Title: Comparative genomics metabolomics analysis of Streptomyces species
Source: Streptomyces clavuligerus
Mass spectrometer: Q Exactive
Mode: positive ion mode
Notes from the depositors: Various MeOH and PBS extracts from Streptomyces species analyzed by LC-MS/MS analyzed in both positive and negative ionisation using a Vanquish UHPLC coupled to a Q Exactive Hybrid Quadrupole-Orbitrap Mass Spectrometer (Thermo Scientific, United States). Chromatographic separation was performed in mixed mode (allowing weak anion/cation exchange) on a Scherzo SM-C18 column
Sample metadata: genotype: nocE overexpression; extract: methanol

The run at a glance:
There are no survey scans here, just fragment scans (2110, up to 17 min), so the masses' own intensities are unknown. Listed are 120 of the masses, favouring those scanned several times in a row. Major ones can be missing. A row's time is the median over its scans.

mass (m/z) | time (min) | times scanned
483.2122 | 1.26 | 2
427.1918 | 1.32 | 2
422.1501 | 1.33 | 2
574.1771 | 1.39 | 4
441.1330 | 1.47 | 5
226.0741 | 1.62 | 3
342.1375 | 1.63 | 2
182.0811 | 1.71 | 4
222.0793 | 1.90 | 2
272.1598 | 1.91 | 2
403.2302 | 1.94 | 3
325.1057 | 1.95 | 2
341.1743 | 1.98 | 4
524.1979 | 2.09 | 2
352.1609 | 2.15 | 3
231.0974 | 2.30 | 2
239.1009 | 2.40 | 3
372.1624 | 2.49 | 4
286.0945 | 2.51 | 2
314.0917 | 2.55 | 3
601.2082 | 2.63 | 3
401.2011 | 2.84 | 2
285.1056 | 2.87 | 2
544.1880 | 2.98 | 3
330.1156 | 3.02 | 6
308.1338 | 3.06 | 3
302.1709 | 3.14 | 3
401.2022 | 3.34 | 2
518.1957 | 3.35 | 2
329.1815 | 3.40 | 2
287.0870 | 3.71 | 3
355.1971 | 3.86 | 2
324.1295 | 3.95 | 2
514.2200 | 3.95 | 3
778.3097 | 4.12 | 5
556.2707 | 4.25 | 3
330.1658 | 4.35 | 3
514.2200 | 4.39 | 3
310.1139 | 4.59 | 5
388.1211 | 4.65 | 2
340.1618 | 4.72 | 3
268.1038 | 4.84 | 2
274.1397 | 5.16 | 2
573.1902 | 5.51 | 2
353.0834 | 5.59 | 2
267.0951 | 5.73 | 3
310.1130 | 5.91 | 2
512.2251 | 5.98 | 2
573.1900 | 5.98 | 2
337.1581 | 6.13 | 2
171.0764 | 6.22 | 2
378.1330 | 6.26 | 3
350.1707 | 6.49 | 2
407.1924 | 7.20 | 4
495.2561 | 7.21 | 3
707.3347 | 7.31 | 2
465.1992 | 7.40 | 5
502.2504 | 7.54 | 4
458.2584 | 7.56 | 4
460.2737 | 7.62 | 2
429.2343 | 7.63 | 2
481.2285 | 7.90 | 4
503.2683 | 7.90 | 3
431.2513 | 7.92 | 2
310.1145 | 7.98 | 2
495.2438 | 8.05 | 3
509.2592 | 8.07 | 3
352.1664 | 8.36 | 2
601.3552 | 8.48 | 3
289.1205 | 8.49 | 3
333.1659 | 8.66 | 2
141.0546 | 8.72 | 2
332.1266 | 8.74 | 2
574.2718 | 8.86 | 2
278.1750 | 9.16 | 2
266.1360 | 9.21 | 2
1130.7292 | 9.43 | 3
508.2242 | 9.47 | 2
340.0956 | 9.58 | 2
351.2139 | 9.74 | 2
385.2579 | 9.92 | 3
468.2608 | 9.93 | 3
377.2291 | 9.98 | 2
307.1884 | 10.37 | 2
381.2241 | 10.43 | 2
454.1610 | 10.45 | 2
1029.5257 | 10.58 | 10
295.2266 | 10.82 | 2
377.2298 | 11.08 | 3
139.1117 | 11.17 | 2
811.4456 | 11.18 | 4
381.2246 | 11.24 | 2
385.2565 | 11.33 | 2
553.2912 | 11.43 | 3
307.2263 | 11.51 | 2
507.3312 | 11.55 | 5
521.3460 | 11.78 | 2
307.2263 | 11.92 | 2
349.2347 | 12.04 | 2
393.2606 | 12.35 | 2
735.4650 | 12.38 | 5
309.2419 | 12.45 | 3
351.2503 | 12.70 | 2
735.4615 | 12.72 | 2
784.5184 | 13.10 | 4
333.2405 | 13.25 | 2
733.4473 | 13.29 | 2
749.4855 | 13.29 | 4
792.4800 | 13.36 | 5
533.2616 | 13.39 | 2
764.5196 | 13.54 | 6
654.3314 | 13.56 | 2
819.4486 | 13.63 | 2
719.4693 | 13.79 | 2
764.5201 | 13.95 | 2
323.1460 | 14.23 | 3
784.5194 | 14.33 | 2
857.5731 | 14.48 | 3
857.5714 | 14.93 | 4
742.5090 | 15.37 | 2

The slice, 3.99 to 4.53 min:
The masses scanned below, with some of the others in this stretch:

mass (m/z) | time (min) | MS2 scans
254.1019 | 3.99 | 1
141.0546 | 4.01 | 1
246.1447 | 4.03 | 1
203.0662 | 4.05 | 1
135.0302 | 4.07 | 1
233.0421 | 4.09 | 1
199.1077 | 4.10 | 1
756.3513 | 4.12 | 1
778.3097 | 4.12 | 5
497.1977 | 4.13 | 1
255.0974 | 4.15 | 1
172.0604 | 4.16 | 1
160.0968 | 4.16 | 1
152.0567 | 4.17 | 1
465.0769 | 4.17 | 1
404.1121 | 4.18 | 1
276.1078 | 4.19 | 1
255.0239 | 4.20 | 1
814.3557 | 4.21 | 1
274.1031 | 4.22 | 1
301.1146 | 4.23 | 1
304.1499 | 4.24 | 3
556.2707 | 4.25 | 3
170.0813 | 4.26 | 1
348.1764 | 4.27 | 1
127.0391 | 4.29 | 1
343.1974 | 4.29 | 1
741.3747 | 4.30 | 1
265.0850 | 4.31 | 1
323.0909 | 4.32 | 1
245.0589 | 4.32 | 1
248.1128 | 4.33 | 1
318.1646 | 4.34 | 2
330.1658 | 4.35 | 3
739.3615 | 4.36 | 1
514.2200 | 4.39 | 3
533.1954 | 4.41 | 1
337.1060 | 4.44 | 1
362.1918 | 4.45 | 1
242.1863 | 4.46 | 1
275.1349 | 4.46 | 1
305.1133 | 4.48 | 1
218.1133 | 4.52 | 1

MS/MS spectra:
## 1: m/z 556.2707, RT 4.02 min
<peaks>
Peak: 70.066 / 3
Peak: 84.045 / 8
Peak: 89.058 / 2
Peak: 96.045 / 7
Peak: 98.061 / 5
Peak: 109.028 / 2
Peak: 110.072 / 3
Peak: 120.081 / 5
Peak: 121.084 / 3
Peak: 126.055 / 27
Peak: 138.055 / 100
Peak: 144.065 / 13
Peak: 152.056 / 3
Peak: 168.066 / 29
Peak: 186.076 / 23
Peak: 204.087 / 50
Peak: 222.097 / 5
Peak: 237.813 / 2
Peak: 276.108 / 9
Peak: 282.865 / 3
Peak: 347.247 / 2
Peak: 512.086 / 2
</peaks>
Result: C22H42N3O13+; most likely C22H38N2O13 as [M+NH4]+. No structure assigned. Estimated probability 0.77.
Peaks:
276.108 C11H18NO7+
222.097 C8H16NO6+
204.087 C8H14NO5+
186.076 C8H12NO4+
168.066 C8H10NO3+
144.065 C6H10NO3+
138.055 C7H8NO2+
126.055 C6H8NO2+
120.081 C8H10N+
98.061 C5H8NO+
96.045 C5H6NO+
84.045 C4H6NO+

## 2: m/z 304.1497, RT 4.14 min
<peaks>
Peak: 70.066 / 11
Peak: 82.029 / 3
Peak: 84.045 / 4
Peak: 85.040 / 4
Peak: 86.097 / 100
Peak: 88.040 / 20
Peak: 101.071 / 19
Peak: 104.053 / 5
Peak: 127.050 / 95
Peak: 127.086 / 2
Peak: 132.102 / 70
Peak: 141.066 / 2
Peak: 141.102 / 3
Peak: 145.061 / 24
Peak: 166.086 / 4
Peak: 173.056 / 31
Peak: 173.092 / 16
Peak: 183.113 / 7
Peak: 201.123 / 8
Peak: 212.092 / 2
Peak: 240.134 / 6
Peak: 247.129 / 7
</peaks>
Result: C12H22N3O6+; most likely C12H21N3O6 as [M+H]+. No structure assigned. Estimated probability 0.98.
Peaks:
247.129 C10H19N2O5+
240.134 C11H18N3O3+
201.123 C9H17N2O3+
183.113 C9H15N2O2+
173.092 C7H13N2O3+
173.056 C6H9N2O4+
145.061 C5H9N2O3+
132.102 C6H14NO2+
127.050 C5H7N2O2+
101.071 C4H9N2O+
88.040 C3H6NO2+
86.097 C5H12N+
84.045 C4H6NO+
70.066 C4H8N+
Ranked candidates for C12H21N3O6 [M+H]+:
Gly-Asp-Leu, CC(C)CC(NC(=O)C(CC(=O)O)NC(=O)CN)C(=O)O: 0.11
Gly-Asp-Ile, CCC(C)C(NC(=O)C(CC(=O)O)NC(=O)CN)C(=O)O: 0.11
none of these: 0.78

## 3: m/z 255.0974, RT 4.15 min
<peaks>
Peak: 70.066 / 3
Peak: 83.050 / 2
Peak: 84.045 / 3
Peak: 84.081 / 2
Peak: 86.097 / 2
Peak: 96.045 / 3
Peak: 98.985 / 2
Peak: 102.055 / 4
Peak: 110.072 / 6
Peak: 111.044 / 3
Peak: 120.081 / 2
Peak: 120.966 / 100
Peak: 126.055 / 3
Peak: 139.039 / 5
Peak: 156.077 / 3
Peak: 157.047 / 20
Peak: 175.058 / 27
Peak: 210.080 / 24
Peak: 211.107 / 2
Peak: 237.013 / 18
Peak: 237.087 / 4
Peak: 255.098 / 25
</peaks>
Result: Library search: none. No formula scored well. Small ions: 139.039 C7H7O3+, 110.072 C5H8N3+.

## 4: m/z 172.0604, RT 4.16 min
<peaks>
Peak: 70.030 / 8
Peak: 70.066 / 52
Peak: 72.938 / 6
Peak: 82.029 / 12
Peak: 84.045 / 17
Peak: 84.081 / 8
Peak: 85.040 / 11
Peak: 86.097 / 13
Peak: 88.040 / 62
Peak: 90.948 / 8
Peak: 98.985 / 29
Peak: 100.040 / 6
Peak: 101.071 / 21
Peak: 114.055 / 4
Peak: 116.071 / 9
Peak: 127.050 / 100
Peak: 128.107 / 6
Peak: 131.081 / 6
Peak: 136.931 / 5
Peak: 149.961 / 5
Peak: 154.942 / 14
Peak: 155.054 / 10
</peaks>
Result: Ion formula probably C7H10NO4+. Some main peaks are unassigned, so the spectrum may be mixed.

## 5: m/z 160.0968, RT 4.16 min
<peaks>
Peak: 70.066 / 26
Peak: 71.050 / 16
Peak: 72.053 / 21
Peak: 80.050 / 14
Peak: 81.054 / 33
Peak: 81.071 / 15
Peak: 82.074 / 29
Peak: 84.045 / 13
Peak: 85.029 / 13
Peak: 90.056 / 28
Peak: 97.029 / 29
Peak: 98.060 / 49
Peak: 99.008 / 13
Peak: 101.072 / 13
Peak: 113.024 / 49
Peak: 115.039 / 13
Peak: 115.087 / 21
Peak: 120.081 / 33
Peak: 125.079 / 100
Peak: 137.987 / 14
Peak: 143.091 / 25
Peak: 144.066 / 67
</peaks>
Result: C7H14NO3+; most likely C7H13NO3 as [M+H]+. No structure assigned.

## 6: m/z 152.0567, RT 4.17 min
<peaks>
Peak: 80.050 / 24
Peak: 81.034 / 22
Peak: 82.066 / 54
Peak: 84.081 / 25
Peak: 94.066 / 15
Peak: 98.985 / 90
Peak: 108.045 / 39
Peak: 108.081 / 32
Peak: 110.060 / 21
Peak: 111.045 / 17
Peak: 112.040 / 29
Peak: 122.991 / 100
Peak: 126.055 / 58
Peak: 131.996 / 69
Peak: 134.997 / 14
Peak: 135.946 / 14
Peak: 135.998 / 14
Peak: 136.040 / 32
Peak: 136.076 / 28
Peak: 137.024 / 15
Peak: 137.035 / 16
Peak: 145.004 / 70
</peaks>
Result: Composition C5H6N5O+; not identified further. A better scan would help confirm this. Some main peaks are unassigned, so the spectrum may be mixed.

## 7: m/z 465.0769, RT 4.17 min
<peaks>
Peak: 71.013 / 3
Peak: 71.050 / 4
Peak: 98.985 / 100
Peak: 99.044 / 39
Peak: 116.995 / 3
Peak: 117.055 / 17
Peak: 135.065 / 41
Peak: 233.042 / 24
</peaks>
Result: Composition C10H27O16P2+; not identified further. Estimated probability 0.99. Likely class: Organic phosphoric acids and derivatives.
Peaks:
233.042 C5H14O8P+
135.065 C5H11O4+
117.055 C5H9O3+
99.044 C5H7O2+
98.985 H4O4P+

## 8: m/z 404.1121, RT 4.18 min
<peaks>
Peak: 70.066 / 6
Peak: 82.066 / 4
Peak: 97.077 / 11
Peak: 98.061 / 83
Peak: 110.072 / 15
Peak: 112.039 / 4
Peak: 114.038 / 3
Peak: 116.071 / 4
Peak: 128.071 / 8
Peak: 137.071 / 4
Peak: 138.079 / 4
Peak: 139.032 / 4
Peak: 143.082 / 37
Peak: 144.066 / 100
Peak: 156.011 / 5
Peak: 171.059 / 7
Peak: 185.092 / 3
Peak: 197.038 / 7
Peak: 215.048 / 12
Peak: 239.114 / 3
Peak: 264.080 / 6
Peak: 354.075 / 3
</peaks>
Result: C15H22N3O8S+; most likely C15H21N3O8S as [M+H]+. No structure assigned. Estimated probability 0.99.
Peaks:
264.080 C12H14N3O2S+
215.048 C8H11N2O3S+
197.038 C8H9N2O2S+
171.059 C7H11N2OS+
156.011 C6H6NO2S+
144.066 C6H10NO3+
143.082 C6H11N2O2+
137.071 C7H9N2O+
128.071 C6H10NO2+
116.071 C5H10NO2+
112.039 C5H6NO2+
110.072 C5H8N3+
98.061 C5H8NO+
97.077 C5H9N2+
70.066 C4H8N+
Ranked candidates for C15H21N3O8S [M+H]+:
COC1(NC(=O)CCCC(N)C(=O)O)C(=O)N2C(C(=O)O)=C(CO)CSC21: 0.44
none of these: 0.56

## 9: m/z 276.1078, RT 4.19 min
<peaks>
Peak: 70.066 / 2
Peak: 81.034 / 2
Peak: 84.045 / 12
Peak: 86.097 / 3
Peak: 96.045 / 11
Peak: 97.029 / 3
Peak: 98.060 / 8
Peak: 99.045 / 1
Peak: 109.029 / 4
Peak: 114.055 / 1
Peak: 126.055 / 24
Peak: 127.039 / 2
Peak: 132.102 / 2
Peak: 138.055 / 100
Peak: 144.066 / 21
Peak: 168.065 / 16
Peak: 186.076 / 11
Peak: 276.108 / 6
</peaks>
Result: Composition C11H18NO7+; not identified further. Estimated probability 1.00.
Peaks:
276.108 precursor
186.076 C8H12NO4+
168.065 C8H10NO3+
144.066 C6H10NO3+
138.055 C7H8NO2+
126.055 C6H8NO2+
98.060 C5H8NO+
96.045 C5H6NO+
84.045 C4H6NO+

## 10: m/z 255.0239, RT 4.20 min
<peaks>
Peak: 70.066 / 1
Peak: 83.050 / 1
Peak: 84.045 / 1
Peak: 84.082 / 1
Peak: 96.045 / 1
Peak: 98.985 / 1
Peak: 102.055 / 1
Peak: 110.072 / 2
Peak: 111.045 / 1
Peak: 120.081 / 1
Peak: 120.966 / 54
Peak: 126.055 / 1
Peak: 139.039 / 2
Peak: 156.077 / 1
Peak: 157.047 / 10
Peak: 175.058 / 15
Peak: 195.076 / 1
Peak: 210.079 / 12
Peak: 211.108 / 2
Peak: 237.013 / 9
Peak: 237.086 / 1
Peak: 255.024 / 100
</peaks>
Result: C5H13NaO8P+; most likely C5H13O8P as [M+Na]+. No structure assigned.

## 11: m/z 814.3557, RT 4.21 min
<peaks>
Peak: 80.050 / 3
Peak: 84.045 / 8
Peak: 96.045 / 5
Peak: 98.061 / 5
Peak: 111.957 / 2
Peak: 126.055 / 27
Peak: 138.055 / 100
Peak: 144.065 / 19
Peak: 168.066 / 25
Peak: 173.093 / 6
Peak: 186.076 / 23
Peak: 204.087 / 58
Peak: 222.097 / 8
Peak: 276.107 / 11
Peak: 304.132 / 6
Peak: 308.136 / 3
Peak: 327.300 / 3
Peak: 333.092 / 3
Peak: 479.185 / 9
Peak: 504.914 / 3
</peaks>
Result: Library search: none. No formula scored well. Small ions: 173.093 C7H13N2O3+, 168.066 C8H10NO3+, 144.065 C6H10NO3+, 138.055 C7H8NO2+, 126.055 C6H8NO2+, 96.045 C5H6NO+, 84.045 C4H6NO+.

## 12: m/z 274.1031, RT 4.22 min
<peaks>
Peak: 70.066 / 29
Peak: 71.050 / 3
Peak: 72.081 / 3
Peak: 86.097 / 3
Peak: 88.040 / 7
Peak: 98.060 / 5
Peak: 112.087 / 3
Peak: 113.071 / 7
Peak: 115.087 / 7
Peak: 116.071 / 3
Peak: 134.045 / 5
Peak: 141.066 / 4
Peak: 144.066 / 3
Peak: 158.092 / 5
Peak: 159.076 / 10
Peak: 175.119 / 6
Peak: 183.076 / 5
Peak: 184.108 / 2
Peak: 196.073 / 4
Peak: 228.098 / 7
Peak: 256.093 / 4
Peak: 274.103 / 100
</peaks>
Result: Ion formula probably C10H16N3O6+. Estimated probability 0.81.
Peaks:
274.103 precursor
256.093 C10H14N3O5+
228.098 C9H14N3O4+
196.073 C8H10N3O3+
184.108 C8H14N3O2+
183.076 C8H11N2O3+
159.076 C6H11N2O3+
158.092 C6H12N3O2+
144.066 C6H10NO3+
141.066 C6H9N2O2+
134.045 C4H8NO4+
116.071 C5H10NO2+
115.087 C5H11N2O+
113.071 C5H9N2O+
112.087 C5H10N3+
98.060 C5H8NO+
88.040 C3H6NO2+
86.097 C5H12N+
72.081 C4H10N+
71.050 C4H7O+
70.066 C4H8N+

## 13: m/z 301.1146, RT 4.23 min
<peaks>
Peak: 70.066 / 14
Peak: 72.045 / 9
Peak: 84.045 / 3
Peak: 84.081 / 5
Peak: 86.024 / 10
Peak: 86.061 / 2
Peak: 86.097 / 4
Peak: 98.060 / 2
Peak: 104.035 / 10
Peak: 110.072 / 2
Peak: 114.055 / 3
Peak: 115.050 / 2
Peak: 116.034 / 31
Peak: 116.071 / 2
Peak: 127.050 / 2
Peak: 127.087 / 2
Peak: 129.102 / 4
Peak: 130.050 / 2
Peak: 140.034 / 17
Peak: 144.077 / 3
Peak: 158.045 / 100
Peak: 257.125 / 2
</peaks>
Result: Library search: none. Formula candidates: C11H17N4O6+, score 0.10. Small ions: 140.034 C6H6NO3+, 116.034 C4H6NO3+, 104.035 C3H6NO3+, 86.024 C3H4NO2+, 72.045 C3H6NO+, 70.066 C4H8N+.

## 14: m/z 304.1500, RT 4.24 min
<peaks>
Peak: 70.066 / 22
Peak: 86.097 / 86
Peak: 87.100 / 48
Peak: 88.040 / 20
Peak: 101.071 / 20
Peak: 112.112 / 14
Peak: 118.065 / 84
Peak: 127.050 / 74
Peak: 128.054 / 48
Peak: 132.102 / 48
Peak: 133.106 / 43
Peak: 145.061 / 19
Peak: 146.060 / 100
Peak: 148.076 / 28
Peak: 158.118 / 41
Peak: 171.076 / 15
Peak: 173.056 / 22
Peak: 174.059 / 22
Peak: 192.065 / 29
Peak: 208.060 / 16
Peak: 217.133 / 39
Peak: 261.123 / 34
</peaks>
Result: C12H22N3O6+; most likely C12H21N3O6 as [M+H]+. No structure assigned. Estimated probability 0.98.
Peaks:
208.060 C10H10NO4+
192.065 C10H10NO3+
173.056 C6H9N2O4+
171.076 C7H11N2O3+
158.118 C8H16NO2+
148.076 C9H10NO+
146.060 C9H8NO+
145.061 C5H9N2O3+
132.102 C6H14NO2+
127.050 C5H7N2O2+
118.065 C8H8N+
112.112 C7H14N+
101.071 C4H9N2O+
88.040 C3H6NO2+
86.097 C5H12N+
70.066 C4H8N+

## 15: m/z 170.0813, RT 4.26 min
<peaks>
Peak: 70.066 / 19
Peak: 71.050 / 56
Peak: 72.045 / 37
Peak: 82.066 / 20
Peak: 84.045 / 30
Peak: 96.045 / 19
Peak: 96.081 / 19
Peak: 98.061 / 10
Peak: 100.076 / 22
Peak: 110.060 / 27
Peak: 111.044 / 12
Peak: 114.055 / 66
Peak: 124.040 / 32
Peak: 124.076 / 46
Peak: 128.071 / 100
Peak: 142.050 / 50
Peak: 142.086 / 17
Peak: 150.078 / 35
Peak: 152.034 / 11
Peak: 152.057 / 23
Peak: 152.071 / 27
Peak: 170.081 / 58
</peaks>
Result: Composition C8H12NO3+; not identified further. Estimated probability 0.99.
Peaks:
170.081 precursor
152.071 C8H10NO2+
142.086 C7H12NO2+
142.050 C6H8NO3+
128.071 C6H10NO2+
124.076 C7H10NO+
124.040 C6H6NO2+
114.055 C5H8NO2+
111.044 C6H7O2+
110.060 C6H8NO+
100.076 C5H10NO+
98.061 C5H8NO+
96.081 C6H10N+
96.045 C5H6NO+
84.045 C4H6NO+
82.066 C5H8N+
72.045 C3H6NO+
71.050 C4H7O+
70.066 C4H8N+

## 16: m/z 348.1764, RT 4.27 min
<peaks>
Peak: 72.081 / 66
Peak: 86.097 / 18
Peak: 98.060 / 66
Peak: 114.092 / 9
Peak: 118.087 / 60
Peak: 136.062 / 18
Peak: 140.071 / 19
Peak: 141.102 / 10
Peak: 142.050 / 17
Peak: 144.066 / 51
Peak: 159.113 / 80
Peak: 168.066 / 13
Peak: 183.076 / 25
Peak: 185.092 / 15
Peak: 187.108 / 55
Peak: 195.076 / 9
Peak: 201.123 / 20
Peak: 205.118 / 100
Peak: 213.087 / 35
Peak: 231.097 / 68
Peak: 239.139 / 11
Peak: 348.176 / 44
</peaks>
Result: [M+H]+ of C14H25N3O7; a weak lead is CC(C)C(NC(=O)C(CO)NC(=O)CCCC(N)C(=O)O)C(=O)O or something close to it. Estimated probability 0.55.
Peaks:
348.176 precursor
239.139 C12H19N2O3+
231.097 C9H15N2O5+
213.087 C9H13N2O4+
205.118 C8H17N2O4+
201.123 C9H17N2O3+
187.108 C8H15N2O3+
185.092 C8H13N2O3+
183.076 C8H11N2O3+
168.066 C8H10NO3+
159.113 C7H15N2O2+
144.066 C6H10NO3+
142.050 C6H8NO3+
141.102 C7H13N2O+
140.071 C7H10NO2+
118.087 C5H12NO2+
114.092 C6H12NO+
98.060 C5H8NO+
86.097 C5H12N+
72.081 C4H10N+

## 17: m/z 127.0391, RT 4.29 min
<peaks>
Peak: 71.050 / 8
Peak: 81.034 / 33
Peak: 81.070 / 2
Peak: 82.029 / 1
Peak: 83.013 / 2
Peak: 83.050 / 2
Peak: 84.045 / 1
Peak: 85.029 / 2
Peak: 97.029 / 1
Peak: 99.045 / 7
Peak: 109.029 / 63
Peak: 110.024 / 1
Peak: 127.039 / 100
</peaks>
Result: Composition C6H7O3+; not identified further. Estimated probability 1.00.
Peaks:
127.039 precursor
109.029 C6H5O2+
99.045 C5H7O2+
81.034 C5H5O+
71.050 C4H7O+

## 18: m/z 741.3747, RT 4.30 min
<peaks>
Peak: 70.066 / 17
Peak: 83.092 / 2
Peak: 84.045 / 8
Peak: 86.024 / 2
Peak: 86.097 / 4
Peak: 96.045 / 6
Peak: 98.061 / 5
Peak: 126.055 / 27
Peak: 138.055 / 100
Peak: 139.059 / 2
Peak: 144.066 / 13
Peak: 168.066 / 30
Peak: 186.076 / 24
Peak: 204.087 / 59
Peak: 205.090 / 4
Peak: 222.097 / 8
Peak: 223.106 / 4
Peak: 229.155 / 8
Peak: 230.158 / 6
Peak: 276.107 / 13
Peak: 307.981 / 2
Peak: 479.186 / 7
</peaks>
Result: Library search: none. No formula scored well. Small ions: 168.066 C8H10NO3+, 144.066 C6H10NO3+, 138.055 C7H8NO2+, 126.055 C6H8NO2+, 98.061 C5H8NO+, 96.045 C5H6NO+, 84.045 C4H6NO+.

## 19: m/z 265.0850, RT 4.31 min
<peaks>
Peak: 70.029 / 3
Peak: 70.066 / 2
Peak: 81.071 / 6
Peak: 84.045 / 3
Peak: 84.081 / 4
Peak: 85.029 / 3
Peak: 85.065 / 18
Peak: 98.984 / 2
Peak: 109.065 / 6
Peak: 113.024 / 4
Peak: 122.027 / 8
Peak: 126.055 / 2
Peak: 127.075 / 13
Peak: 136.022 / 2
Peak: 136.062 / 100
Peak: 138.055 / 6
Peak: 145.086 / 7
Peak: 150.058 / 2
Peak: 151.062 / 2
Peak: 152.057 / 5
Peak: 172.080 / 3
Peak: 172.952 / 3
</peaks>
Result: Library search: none. No formula scored well. Small ions: 145.086 C7H13O3+, 136.062 C5H6N5+, 127.075 C7H11O2+, 109.065 C7H9O+, 85.065 C5H9O+, 81.071 C6H9+.

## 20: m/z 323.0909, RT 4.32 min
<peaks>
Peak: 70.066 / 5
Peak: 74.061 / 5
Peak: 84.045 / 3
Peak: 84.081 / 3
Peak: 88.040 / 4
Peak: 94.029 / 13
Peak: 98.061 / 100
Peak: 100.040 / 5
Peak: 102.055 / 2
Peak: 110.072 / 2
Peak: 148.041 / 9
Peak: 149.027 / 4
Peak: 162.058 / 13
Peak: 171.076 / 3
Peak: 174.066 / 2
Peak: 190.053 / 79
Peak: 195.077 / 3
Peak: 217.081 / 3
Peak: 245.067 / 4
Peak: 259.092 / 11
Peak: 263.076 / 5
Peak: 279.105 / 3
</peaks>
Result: C11H19N2O7S+; most likely C11H18N2O7S as [M+H]+. No structure assigned. Estimated probability 0.89.
Peaks:
190.053 C7H12NO3S+
162.058 C6H12NO2S+
149.027 C5H9O3S+
100.040 C4H6NO2+
98.061 C5H8NO+
94.029 C5H4NO+
88.040 C3H6NO2+
74.061 C3H8NO+
70.066 C4H8N+
Ranked candidates for C11H18N2O7S [M+H]+:
CC(=O)NC(CCS(C)=O)C(=O)NC(CC(=O)O)C(=O)O (in silico): 0.16
none of these: 0.84

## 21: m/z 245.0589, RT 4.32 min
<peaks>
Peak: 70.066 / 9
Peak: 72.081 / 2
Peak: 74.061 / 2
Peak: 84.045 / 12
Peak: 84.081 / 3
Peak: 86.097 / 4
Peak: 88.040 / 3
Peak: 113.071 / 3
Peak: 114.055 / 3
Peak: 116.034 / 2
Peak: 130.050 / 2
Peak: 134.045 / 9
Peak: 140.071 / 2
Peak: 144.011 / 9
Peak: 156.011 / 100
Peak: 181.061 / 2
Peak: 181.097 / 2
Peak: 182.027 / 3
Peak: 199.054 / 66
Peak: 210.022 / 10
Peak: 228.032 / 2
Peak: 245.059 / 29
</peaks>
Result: C9H13N2O4S+; most likely C9H12N2O4S as [M+H]+. No structure assigned. Estimated probability 0.96.
Peaks:
245.059 precursor
210.022 C9H8NO3S+
199.054 C8H11N2O2S+
156.011 C6H6NO2S+
144.011 C5H6NO2S+
134.045 C4H8NO4+
84.045 C4H6NO+
70.066 C4H8N+

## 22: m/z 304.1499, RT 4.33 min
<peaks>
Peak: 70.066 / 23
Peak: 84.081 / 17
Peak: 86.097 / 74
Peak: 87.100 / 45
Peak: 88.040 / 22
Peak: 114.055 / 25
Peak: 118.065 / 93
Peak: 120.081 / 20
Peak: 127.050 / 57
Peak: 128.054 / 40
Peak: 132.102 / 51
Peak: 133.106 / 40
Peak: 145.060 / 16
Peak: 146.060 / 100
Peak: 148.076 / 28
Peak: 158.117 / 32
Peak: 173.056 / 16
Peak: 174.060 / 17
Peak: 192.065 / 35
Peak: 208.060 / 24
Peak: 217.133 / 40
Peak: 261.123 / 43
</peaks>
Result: C12H22N3O6+; most likely C12H21N3O6 as [M+H]+. No structure assigned. Estimated probability 0.98.
Peaks:
208.060 C10H10NO4+
192.065 C10H10NO3+
173.056 C6H9N2O4+
158.117 C8H16NO2+
148.076 C9H10NO+
146.060 C9H8NO+
145.060 C5H9N2O3+
132.102 C6H14NO2+
127.050 C5H7N2O2+
120.081 C8H10N+
118.065 C8H8N+
114.055 C5H8NO2+
88.040 C3H6NO2+
86.097 C5H12N+
84.081 C5H10N+
70.066 C4H8N+

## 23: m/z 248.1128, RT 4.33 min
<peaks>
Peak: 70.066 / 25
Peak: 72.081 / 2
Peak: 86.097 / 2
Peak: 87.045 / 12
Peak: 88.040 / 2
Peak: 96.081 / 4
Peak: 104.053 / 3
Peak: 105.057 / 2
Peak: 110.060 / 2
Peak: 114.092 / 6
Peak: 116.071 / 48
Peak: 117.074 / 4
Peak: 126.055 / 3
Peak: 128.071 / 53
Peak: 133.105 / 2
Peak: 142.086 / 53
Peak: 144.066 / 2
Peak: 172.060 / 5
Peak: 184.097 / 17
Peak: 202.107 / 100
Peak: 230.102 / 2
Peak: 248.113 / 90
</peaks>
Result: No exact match. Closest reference: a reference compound, O=C(O)C1CCCN1CC(O)C(O)C(O)CO ([M+H]+ 250.1285), shifted by -2.0157 (-H2). That gives C10H17NO6 ([M+H]+). Treat the relationship as a lead only.
Peaks:
248.113 precursor
230.102 C10H16NO5+
202.107 C9H16NO4+
184.097 C9H14NO3+
142.086 C7H12NO2+
128.071 C6H10NO2+
126.055 C6H8NO2+
116.071 C5H10NO2+
70.066 C4H8N+

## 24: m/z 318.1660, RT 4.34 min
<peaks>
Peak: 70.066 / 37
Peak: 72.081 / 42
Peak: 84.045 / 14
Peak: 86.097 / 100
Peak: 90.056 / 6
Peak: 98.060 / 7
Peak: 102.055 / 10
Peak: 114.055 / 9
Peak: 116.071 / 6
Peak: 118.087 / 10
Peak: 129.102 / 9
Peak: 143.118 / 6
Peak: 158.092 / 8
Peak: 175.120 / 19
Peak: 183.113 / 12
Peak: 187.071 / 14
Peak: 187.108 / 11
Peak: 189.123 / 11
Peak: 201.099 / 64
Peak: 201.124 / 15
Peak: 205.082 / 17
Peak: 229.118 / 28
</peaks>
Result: C13H24N3O6+; most likely C13H23N3O6 as [M+H]+. No structure assigned. A better scan would help confirm this. Estimated probability 0.91.
Peaks:
229.118 C10H17N2O4+
205.082 C7H13N2O5+
201.124 C9H17N2O3+
189.123 C8H17N2O3+
187.108 C8H15N2O3+
187.071 C7H11N2O4+
183.113 C9H15N2O2+
158.092 C6H12N3O2+
143.118 C7H15N2O+
129.102 C6H13N2O+
118.087 C5H12NO2+
116.071 C5H10NO2+
114.055 C5H8NO2+
102.055 C4H8NO2+
98.060 C5H8NO+
90.056 C3H8NO2+
86.097 C5H12N+
84.045 C4H6NO+
72.081 C4H10N+
70.066 C4H8N+

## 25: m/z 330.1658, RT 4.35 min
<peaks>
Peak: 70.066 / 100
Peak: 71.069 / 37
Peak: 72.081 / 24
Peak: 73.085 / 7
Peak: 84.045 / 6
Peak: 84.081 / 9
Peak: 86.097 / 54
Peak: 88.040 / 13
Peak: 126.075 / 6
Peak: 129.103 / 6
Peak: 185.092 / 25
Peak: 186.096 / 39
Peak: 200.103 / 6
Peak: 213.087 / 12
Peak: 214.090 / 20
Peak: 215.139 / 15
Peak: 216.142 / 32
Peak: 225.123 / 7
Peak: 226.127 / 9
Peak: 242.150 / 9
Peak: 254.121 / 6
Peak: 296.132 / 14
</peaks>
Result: C14H24N3O6+; most likely C14H23N3O6 as [M+H]+. No structure assigned. Estimated probability 0.99.
Peaks:
242.150 C11H20N3O3+
225.123 C11H17N2O3+
215.139 C10H19N2O3+
213.087 C9H13N2O4+
200.103 C8H14N3O3+
185.092 C8H13N2O3+
129.103 C6H13N2O+
88.040 C3H6NO2+
86.097 C5H12N+
84.081 C5H10N+
84.045 C4H6NO+
72.081 C4H10N+
70.066 C4H8N+

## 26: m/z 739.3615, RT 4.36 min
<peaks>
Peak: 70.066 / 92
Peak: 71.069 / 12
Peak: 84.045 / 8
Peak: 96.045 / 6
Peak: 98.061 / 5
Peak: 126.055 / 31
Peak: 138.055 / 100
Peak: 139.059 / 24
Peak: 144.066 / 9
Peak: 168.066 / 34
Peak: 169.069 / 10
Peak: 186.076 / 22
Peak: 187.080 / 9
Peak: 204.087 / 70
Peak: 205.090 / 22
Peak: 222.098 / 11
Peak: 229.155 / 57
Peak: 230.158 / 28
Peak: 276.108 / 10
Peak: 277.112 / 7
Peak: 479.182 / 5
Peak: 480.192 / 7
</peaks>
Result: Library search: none. No formula scored well. Small ions: 168.066 C8H10NO3+, 144.066 C6H10NO3+, 138.055 C7H8NO2+, 126.055 C6H8NO2+, 96.045 C5H6NO+, 84.045 C4H6NO+.

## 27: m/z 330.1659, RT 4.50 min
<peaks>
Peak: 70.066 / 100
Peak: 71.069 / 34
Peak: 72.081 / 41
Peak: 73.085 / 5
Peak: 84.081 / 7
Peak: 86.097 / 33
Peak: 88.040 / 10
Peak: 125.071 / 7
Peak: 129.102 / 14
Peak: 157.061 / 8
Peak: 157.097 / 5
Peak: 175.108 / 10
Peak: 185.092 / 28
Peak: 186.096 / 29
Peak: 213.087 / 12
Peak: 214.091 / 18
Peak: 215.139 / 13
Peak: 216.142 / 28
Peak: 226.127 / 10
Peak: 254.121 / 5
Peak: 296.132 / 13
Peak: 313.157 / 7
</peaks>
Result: C14H24N3O6+; most likely C14H23N3O6 as [M+H]+. No structure assigned. Estimated probability 0.99.
Peaks:
215.139 C10H19N2O3+
213.087 C9H13N2O4+
185.092 C8H13N2O3+
175.108 C7H15N2O3+
157.097 C7H13N2O2+
157.061 C6H9N2O3+
129.102 C6H13N2O+
125.071 C6H9N2O+
88.040 C3H6NO2+
86.097 C5H12N+
84.081 C5H10N+
72.081 C4H10N+
70.066 C4H8N+

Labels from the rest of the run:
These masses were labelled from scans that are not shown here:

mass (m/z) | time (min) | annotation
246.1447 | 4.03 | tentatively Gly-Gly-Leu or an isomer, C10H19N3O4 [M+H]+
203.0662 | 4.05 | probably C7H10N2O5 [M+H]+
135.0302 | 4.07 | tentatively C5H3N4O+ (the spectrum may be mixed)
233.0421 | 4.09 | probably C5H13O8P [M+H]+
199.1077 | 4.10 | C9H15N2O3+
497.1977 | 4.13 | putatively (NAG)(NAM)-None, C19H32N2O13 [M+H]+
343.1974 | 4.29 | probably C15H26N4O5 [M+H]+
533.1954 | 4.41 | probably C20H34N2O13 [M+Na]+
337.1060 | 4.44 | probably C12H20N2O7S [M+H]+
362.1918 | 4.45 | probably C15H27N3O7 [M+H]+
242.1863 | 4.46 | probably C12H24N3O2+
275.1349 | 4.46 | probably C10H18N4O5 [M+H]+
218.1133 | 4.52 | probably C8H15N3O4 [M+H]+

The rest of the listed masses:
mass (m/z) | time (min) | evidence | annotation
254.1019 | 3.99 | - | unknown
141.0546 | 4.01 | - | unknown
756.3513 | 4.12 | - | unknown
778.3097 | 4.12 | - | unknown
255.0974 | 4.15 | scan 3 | unknown
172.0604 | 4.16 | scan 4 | tentatively C7H10NO4+ (the spectrum may be mixed)
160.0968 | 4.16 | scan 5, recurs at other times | probably C7H13NO3 [M+H]+ (perhaps background, or a peak's tail)
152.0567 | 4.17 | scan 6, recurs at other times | probably C5H6N5O+ (the spectrum may be mixed) (perhaps background, or a peak's tail)
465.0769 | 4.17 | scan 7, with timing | probably [2M+H]+ of the molecule that gives 255.0239 (C5H13O8P)
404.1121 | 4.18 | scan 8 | probably C15H21N3O8S [M+H]+
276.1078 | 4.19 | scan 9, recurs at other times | C11H18NO7+ (perhaps background, or a peak's tail)
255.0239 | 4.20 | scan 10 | probably C5H13O8P [M+Na]+
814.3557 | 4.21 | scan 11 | unknown
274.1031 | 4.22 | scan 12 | tentatively C10H16N3O6+
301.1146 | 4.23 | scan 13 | unknown
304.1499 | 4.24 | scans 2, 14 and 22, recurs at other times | probably C12H21N3O6 [M+H]+ (perhaps background, or a peak's tail)
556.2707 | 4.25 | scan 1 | probably C22H38N2O13 [M+NH4]+
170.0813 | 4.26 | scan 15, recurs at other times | C8H12NO3+ (perhaps background, or a peak's tail)
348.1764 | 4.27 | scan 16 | tentatively CC(C)C(NC(=O)C(CO)NC(=O)CCCC(N)C(=O)O)C(=O)O or an isomer, C14H25N3O7 [M+H]+
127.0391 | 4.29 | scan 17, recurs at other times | C6H7O3+ (perhaps background, or a peak's tail)
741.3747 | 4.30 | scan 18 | unknown
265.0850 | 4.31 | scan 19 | unknown
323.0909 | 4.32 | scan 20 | probably C11H18N2O7S [M+H]+
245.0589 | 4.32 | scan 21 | probably C9H12N2O4S [M+H]+
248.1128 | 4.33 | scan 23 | probably C10H17NO6 [M+H]+
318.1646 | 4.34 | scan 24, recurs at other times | probably C13H23N3O6 [M+H]+ (perhaps background, or a peak's tail)
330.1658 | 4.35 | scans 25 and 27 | probably C14H23N3O6 [M+H]+
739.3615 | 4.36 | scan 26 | unknown
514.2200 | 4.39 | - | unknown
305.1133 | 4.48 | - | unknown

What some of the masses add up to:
- At 4.20 min, 2 masses probably come from one molecule, C5H13O8P: 255.0239 [M+Na]+ and 465.0769 [2M+H]+.